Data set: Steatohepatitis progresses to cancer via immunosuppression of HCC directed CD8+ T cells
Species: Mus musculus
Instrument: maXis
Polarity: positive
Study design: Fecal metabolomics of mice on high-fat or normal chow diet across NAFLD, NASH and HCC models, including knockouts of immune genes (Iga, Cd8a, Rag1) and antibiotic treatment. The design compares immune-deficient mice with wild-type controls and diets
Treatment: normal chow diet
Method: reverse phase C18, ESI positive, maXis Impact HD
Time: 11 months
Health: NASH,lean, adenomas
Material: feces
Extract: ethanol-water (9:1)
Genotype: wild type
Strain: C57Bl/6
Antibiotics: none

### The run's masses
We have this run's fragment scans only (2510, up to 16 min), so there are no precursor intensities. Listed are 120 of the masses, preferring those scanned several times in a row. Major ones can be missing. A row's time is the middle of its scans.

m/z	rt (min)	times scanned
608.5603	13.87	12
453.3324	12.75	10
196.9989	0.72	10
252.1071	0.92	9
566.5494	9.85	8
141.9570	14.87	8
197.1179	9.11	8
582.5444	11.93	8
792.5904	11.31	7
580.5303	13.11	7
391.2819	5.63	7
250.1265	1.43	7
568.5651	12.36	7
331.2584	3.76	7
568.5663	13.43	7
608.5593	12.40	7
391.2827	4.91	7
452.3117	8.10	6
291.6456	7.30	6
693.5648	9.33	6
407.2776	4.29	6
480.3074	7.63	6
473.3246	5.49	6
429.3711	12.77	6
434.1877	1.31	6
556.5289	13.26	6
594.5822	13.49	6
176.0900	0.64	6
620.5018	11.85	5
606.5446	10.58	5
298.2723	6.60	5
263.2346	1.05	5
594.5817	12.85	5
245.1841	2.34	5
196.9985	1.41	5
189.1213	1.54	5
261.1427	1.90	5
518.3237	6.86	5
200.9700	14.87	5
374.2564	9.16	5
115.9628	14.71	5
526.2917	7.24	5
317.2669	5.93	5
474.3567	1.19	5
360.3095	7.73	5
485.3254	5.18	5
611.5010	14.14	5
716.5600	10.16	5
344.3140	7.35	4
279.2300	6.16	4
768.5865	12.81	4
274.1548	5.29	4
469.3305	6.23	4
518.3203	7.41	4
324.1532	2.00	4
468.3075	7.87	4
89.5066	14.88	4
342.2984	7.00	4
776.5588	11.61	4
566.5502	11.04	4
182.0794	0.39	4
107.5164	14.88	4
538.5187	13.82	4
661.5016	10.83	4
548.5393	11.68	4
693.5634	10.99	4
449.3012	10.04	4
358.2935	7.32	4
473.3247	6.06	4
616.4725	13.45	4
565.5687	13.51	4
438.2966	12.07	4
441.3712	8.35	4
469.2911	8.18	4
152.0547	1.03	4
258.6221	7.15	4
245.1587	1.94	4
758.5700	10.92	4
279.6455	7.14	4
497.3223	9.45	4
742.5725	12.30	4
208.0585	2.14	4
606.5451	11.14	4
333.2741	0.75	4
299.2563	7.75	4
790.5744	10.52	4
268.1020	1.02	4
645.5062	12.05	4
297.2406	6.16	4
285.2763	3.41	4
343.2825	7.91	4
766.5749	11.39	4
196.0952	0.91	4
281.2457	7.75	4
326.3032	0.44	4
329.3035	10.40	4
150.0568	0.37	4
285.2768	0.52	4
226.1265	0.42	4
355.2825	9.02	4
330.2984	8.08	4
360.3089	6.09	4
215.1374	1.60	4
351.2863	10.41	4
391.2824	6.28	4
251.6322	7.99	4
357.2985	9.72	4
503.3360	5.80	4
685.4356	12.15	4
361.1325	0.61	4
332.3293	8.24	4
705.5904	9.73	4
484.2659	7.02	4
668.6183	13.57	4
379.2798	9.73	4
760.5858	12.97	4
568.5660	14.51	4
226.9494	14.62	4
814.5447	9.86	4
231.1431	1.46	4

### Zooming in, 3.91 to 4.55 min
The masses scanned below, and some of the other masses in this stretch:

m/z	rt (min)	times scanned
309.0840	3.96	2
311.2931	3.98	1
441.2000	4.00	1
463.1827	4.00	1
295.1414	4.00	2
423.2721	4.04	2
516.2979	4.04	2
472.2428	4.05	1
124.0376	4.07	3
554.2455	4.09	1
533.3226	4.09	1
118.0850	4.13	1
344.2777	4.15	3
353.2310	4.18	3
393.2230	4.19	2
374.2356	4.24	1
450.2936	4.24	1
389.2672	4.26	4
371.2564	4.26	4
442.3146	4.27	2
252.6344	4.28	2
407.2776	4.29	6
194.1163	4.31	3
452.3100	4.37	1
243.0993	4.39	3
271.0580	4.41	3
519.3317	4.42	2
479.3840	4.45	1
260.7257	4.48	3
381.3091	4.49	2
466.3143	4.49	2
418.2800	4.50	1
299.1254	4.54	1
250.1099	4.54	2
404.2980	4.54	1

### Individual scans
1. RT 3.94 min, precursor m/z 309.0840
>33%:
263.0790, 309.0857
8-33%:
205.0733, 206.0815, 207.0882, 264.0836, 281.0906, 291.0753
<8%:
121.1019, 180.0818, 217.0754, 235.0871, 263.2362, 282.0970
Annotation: [M+H]+ of C17H12N2O4, probably Flazin, O=C(O)c1cc2c([nH]c3ccccc32)c(-c2ccc(CO)o2)n1. (p = 0.79). Likely class: Harmala alkaloids.
Chance of each structure for C17H12N2O4 [M+H]+:
Flazin, O=C(O)c1cc2c([nH]c3ccccc32)c(-c2ccc(CO)o2)n1 0.79
none of these 0.21
Assigned peaks:
309.0857 = precursor
291.0753 = C17H11N2O3+ (H2O lost)
281.0906 = C16H13N2O3+ (CO lost)
263.0790 = C16H11N2O2+ (CH2O2 lost)
217.0754 = C15H9N2+ (C2H4O4 lost)
207.0882 = C14H11N2+
205.0733 = C14H9N2+

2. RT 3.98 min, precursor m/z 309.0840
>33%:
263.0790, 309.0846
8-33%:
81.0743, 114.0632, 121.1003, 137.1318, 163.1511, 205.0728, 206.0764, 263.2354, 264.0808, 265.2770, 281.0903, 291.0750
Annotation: Likely formula C17H12N2O4 ([M+H]+, ion C17H13N2O4+). This scan alone may not settle the call. (p = 0.82).
Chance of each structure for C17H12N2O4 [M+H]+:
Flazin, O=C(O)c1cc2c([nH]c3ccccc32)c(-c2ccc(CO)o2)n1 0.39
Chaetominedione, O=c1[nH]c(O)c2cc3ccccc3nc2c1-c1ccc(CO)o1 0.03
none of these 0.58
Assigned peaks:
309.0846 = precursor
291.0750 = C17H11N2O3+ (H2O lost)
281.0903 = C16H13N2O3+ (CO lost)
263.0790 = C16H11N2O2+ (CH2O2 lost)
205.0728 = C14H9N2+

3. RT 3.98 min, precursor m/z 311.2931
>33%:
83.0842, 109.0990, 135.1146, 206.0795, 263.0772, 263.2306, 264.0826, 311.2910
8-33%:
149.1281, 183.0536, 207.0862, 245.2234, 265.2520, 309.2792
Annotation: Ion formula probably C20H39O2+. Some main peaks are unassigned, so the spectrum may be mixed.

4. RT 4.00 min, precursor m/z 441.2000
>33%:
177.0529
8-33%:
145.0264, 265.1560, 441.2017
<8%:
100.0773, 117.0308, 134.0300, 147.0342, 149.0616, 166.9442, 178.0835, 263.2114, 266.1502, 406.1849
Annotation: Formula C24H28N2O6, ion [M+H]+. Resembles Diferuloyl putrescine (c1cc(O)c(OC)cc1C=CC(=O)NCCCCNC(=O)C=Cc1ccc(O)c(OC)c1) but not peak for peak; possibly an isomer.
Assigned peaks:
441.2017 = precursor
266.1502 = C18H20NO+
265.1560 = C19H21O+
177.0529 = C10H9O3+
145.0264 = C9H5O2+

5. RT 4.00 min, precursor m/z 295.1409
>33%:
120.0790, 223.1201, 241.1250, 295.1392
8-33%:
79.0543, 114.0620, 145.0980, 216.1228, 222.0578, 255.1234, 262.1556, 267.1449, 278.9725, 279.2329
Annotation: Composition C18H19N2O2+; not identified further. This scan alone may not settle the call.

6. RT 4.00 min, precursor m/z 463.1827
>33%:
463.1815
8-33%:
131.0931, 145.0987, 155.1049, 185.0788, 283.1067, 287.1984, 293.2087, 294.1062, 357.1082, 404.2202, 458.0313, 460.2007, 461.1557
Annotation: Appears at about the same time as scan 4, and together they fit one molecule, C24H28N2O6, as [M+H]+ there and [M+Na]+ here. So this ion is probably C24H28N2NaO6+.

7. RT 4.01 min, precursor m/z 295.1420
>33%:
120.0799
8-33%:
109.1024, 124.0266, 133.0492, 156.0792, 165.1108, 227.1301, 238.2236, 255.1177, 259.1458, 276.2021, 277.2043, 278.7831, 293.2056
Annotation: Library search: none. No confident formula. Low-mass fragments fit 120.0799 C8H10N+. Commonly read as 120.0799 (phenylalanine immonium), though other structures fit.

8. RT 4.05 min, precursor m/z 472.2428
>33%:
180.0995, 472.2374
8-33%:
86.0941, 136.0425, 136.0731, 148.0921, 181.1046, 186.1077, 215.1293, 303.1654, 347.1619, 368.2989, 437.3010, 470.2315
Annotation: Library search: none. No confident formula. Low-mass fragments fit 86.0941 C5H12N+. Commonly read as 86.0941 (leucine or isoleucine immonium), though other structures fit.

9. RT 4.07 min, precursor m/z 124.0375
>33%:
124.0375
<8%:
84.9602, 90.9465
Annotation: Composition C6H6NO2+; not identified further. This scan alone may not settle the call.

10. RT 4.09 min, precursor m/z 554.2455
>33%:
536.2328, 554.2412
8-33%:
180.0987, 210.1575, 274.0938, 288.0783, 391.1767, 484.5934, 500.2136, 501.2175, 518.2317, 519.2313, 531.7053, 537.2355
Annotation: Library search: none. No confident formula. Mass differences fit H2O to 536.2328, 3 H2O to 500.2136.

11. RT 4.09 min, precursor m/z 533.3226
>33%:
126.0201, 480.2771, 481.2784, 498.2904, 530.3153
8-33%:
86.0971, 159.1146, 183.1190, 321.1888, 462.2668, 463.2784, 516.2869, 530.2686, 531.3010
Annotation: Ion formula probably C26H49N2O7S+. (p = 0.58).
Chance of each structure for C26H45NO7S [M+NH4]+:
CC(CCC(=O)NCCS(=O)(=O)O)C1CCC2C3(O)CCC4CC(O)CCC4(C)C3CC(O)C12C 0.12
taurohyocholic acid, CC(CCC(=O)NCCS(=O)(=O)O)C1CCC2C3C(O)C(O)C4CC(O)CCC4(C)C3CCC12C 0.04
none of these 0.84
Assigned peaks:
480.2771 = C26H42NO5S+ (2 H2O + NH3 lost)
463.2784 = C22H43N2O6S+ (C4H6O lost)
462.2668 = C26H40NO4S+
321.1888 = C15H29O7+
183.1190 = C11H19S+
159.1146 = C12H15+
126.0201 = C2H8NO3S+
86.0971 = C5H12N+

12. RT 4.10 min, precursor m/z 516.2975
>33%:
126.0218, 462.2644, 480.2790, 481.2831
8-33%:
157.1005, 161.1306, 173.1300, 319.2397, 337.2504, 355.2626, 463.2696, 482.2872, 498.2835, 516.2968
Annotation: [M+H]+ of C26H45NO7S; best candidate, uncertain: taurohyocholic acid, CC(CCC(=O)NCCS(=O)(=O)O)C1CCC2C3C(O)C(O)C4CC(O)CCC4(C)C3CCC12C. (p = 0.53).
Chance of each structure for C26H45NO7S [M+H]+:
taurohyocholic acid, CC(CCC(=O)NCCS(=O)(=O)O)C1CCC2C3C(O)C(O)C4CC(O)CCC4(C)C3CCC12C 0.53
CC(CCC(=O)NCCS(=O)(=O)O)C1CCC2C3CC(O)C4CC(O)CCC4(C)C3CC(O)C12C 0.07
CC(CCC(=O)NCCS(=O)(=O)O)C1CCC2C3(O)CCC4CC(O)CCC4(C)C3CC(O)C12C 0.05
none of these 0.35
Assigned peaks:
516.2968 = precursor
498.2835 = C26H44NO6S+ (H2O lost)
463.2696 = C23H43O7S+ (C3H3N lost)
462.2644 = C26H40NO4S+ (3 H2O lost)
173.1300 = C13H17+
161.1306 = C12H17+
157.1005 = C12H13+
126.0218 = C2H8NO3S+

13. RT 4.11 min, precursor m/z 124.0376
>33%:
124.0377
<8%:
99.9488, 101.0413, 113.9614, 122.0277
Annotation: Ion formula probably C6H6NO2+. This scan alone may not settle the call.

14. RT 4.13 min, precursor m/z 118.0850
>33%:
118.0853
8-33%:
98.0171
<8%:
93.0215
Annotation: Ion formula probably C5H12NO2+.

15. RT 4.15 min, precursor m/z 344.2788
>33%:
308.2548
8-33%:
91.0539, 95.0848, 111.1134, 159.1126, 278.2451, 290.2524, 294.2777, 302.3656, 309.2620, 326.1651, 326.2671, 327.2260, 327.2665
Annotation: Ion formula probably C19H38NO4+. (p = 0.84).
Assigned peaks:
326.2671 = C19H36NO3+ (H2O lost)
308.2548 = C19H34NO2+ (2 H2O lost)
278.2451 = C18H32NO+
95.0848 = C7H11+
91.0539 = C7H7+

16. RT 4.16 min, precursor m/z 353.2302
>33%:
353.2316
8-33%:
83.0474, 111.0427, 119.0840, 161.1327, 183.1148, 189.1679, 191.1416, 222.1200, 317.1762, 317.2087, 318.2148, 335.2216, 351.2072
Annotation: Composition C20H33O5+; not identified further.

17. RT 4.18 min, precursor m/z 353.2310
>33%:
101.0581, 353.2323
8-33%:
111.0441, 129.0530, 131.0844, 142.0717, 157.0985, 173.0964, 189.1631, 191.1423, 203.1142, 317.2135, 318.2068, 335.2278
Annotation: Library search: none. No confident formula.

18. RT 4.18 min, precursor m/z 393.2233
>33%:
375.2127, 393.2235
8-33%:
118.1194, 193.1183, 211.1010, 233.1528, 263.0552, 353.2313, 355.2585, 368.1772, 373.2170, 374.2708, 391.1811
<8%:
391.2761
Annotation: Ion formula probably C20H34NaO6+. This scan alone may not settle the call.

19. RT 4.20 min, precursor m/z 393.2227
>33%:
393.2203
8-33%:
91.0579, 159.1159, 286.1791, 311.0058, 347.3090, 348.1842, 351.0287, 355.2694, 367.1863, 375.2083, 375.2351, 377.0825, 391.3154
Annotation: Ion formula probably C20H34NaO6+. This scan alone may not settle the call.

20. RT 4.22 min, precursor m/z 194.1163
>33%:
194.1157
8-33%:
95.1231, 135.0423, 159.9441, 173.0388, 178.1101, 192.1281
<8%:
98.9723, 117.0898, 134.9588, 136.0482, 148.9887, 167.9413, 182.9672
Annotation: Ion formula probably C11H16NO2+.

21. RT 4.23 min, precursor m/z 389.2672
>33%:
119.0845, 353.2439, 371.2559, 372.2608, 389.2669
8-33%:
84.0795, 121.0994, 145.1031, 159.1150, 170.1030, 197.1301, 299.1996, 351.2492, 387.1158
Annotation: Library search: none. No confident formula. Mass differences fit H2O to 371.2559, 2 H2O to 353.2439. Low-mass fragments fit 84.0795 C5H10N+.

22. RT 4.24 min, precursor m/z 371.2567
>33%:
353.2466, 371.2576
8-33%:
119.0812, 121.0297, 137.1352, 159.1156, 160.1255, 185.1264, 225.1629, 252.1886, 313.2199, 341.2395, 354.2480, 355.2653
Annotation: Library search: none. No confident formula. Mass differences fit H2O to 353.2466. Low-mass fragments fit 159.1156 C12H15+.

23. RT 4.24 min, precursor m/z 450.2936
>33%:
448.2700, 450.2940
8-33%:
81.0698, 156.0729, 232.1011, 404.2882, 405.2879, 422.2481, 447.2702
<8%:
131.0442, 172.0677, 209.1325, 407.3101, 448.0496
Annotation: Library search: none. No confident formula. Mass differences fit CH2O2 to 404.2882. Low-mass fragments fit 81.0698 C6H9+.

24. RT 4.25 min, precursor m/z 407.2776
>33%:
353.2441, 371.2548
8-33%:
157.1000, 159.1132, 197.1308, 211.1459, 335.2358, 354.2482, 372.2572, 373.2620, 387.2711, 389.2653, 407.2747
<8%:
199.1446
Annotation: Tentatively 3-Dehydrocholic acid, CC(CCC(=O)O)C1CCC2C3C(O)CC4CC(=O)CCC4(C)C3CC(O)C12C or a related isomer (C24H38O5, [M+H]+). (p = 0.51).
Chance of each structure for C24H38O5 [M+H]+:
3-Dehydrocholic acid, CC(CCC(=O)O)C1CCC2C3C(O)CC4CC(=O)CCC4(C)C3CC(O)C12C 0.24
none of these 0.76
Assigned peaks:
407.2747 = precursor
389.2653 = C24H37O4+ (H2O lost)
371.2548 = C24H35O3+ (2 H2O lost)
353.2441 = C24H33O2+ (3 H2O lost)
335.2358 = C24H31O+
211.1459 = C16H19+
199.1446 = C15H19+
197.1308 = C15H17+
157.1000 = C12H13+

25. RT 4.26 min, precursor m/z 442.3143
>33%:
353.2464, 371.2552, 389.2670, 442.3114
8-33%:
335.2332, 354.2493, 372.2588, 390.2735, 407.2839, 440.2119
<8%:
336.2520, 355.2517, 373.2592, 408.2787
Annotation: [M+NH4]+ of C24H40O6; best candidate, uncertain: CC(CCC(=O)O)C1CCC2C3C(O)C(O)C4CC(O)CCC4(C)C3CC(O)C12C. (p = 0.63).
Chance of each structure for C24H40O6 [M+NH4]+:
CC(CCC(=O)O)C1CCC2C3C(O)C(O)C4CC(O)CCC4(C)C3CC(O)C12C 0.63
CC(CCC(=O)O)C1CCC2C3C(O)CC4(O)CC(O)CCC4(C)C3CC(O)C12C 0.04
2b-Hydroxycholate, CC(CCC(=O)O)C1CCC2C3C(O)CC4CC(O)C(O)CC4(C)C3CC(O)C12C 0.03
none of these 0.30
Assigned peaks:
442.3114 = precursor
389.2670 = C24H37O4+ (2 H2O + NH3 lost)
371.2552 = C24H35O3+
353.2464 = C24H33O2+
336.2520 = C20H34NO3+

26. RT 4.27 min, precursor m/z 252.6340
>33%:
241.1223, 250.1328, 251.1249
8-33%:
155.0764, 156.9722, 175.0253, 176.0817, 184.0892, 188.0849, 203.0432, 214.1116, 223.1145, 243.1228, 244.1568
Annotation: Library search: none. No confident formula.

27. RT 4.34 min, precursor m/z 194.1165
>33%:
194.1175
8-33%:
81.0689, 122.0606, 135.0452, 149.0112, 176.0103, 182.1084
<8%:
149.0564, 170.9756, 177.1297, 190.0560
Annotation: Ion formula probably C11H16NO2+.

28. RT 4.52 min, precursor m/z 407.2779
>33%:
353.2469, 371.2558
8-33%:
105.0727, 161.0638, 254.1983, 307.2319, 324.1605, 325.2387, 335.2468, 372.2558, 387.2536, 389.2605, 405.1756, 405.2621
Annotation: This mass peaks at the same time as that of scan 25, and together they fit one molecule, C24H40O6, as [M+NH4]+ there and [M+H-H2O]+ here. The ion is then C24H39O5+.

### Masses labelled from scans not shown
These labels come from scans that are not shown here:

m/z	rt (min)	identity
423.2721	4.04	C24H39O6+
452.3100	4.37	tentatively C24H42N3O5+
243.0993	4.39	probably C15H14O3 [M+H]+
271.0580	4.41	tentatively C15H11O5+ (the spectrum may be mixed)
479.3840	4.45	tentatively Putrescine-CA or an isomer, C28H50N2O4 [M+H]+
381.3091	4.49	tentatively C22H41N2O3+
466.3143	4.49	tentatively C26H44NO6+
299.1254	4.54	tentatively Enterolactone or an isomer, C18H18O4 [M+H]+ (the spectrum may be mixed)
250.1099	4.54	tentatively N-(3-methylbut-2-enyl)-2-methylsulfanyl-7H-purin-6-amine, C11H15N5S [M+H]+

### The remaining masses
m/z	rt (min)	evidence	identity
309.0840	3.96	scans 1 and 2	likely Flazin, C17H12N2O4 [M+H]+
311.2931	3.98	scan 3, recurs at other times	tentatively C20H39O2+ (the spectrum may be mixed) (perhaps background, or a peak's tail)
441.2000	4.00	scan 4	tentatively Diferuloyl putrescine or an isomer, C24H28N2O6 [M+H]+
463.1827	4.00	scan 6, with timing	probably [M+Na]+ of the molecule that gives 441.2000 (tentatively Diferuloyl putrescine or an isomer)
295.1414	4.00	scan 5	probably C18H19N2O2+
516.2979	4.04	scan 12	tentatively taurohyocholic acid, C26H45NO7S [M+H]+
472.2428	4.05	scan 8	unlabelled
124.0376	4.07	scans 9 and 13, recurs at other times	probably C6H6NO2+ (perhaps background, or a peak's tail)
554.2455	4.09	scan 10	unlabelled
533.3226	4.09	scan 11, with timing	probably [M+NH4]+ of the molecule that gives 516.2979 (tentatively taurohyocholic acid)
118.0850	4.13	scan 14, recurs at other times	tentatively C5H12NO2+ (perhaps background, or a peak's tail)
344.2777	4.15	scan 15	tentatively C19H38NO4+
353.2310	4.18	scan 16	probably C20H33O5+
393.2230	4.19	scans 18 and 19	tentatively C20H34NaO6+
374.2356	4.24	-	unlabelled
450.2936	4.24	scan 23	unlabelled
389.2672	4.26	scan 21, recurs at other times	unlabelled (perhaps background, or a peak's tail)
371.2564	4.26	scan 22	unlabelled
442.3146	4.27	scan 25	tentatively CC(CCC(=O)O)C1CCC2C3C(O)C(O)C4CC(O)CCC4(C)C3CC(O)C12C, C24H40O6 [M+NH4]+
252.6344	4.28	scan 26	unlabelled
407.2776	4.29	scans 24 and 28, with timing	tentatively 3-Dehydrocholic acid or an isomer, C24H38O5 [M+H]+, though it may just be [M+H-H2O]+ of the molecule that gives 442.3146 (C24H40O6)
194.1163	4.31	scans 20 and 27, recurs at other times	tentatively C11H16NO2+ (perhaps background, or a peak's tail)
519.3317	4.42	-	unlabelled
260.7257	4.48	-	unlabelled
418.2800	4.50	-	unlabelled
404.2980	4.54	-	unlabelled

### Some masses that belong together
- At 4.00 min, 2 masses probably come from one molecule, tentatively Diferuloyl putrescine or an isomer (C24H28N2O6): 441.2000 [M+H]+ and 463.1827 [M+Na]+.
- At 4.04 min, 2 masses probably come from one molecule, tentatively taurohyocholic acid (C26H45NO7S): 516.2979 [M+H]+ and 533.3226 [M+NH4]+.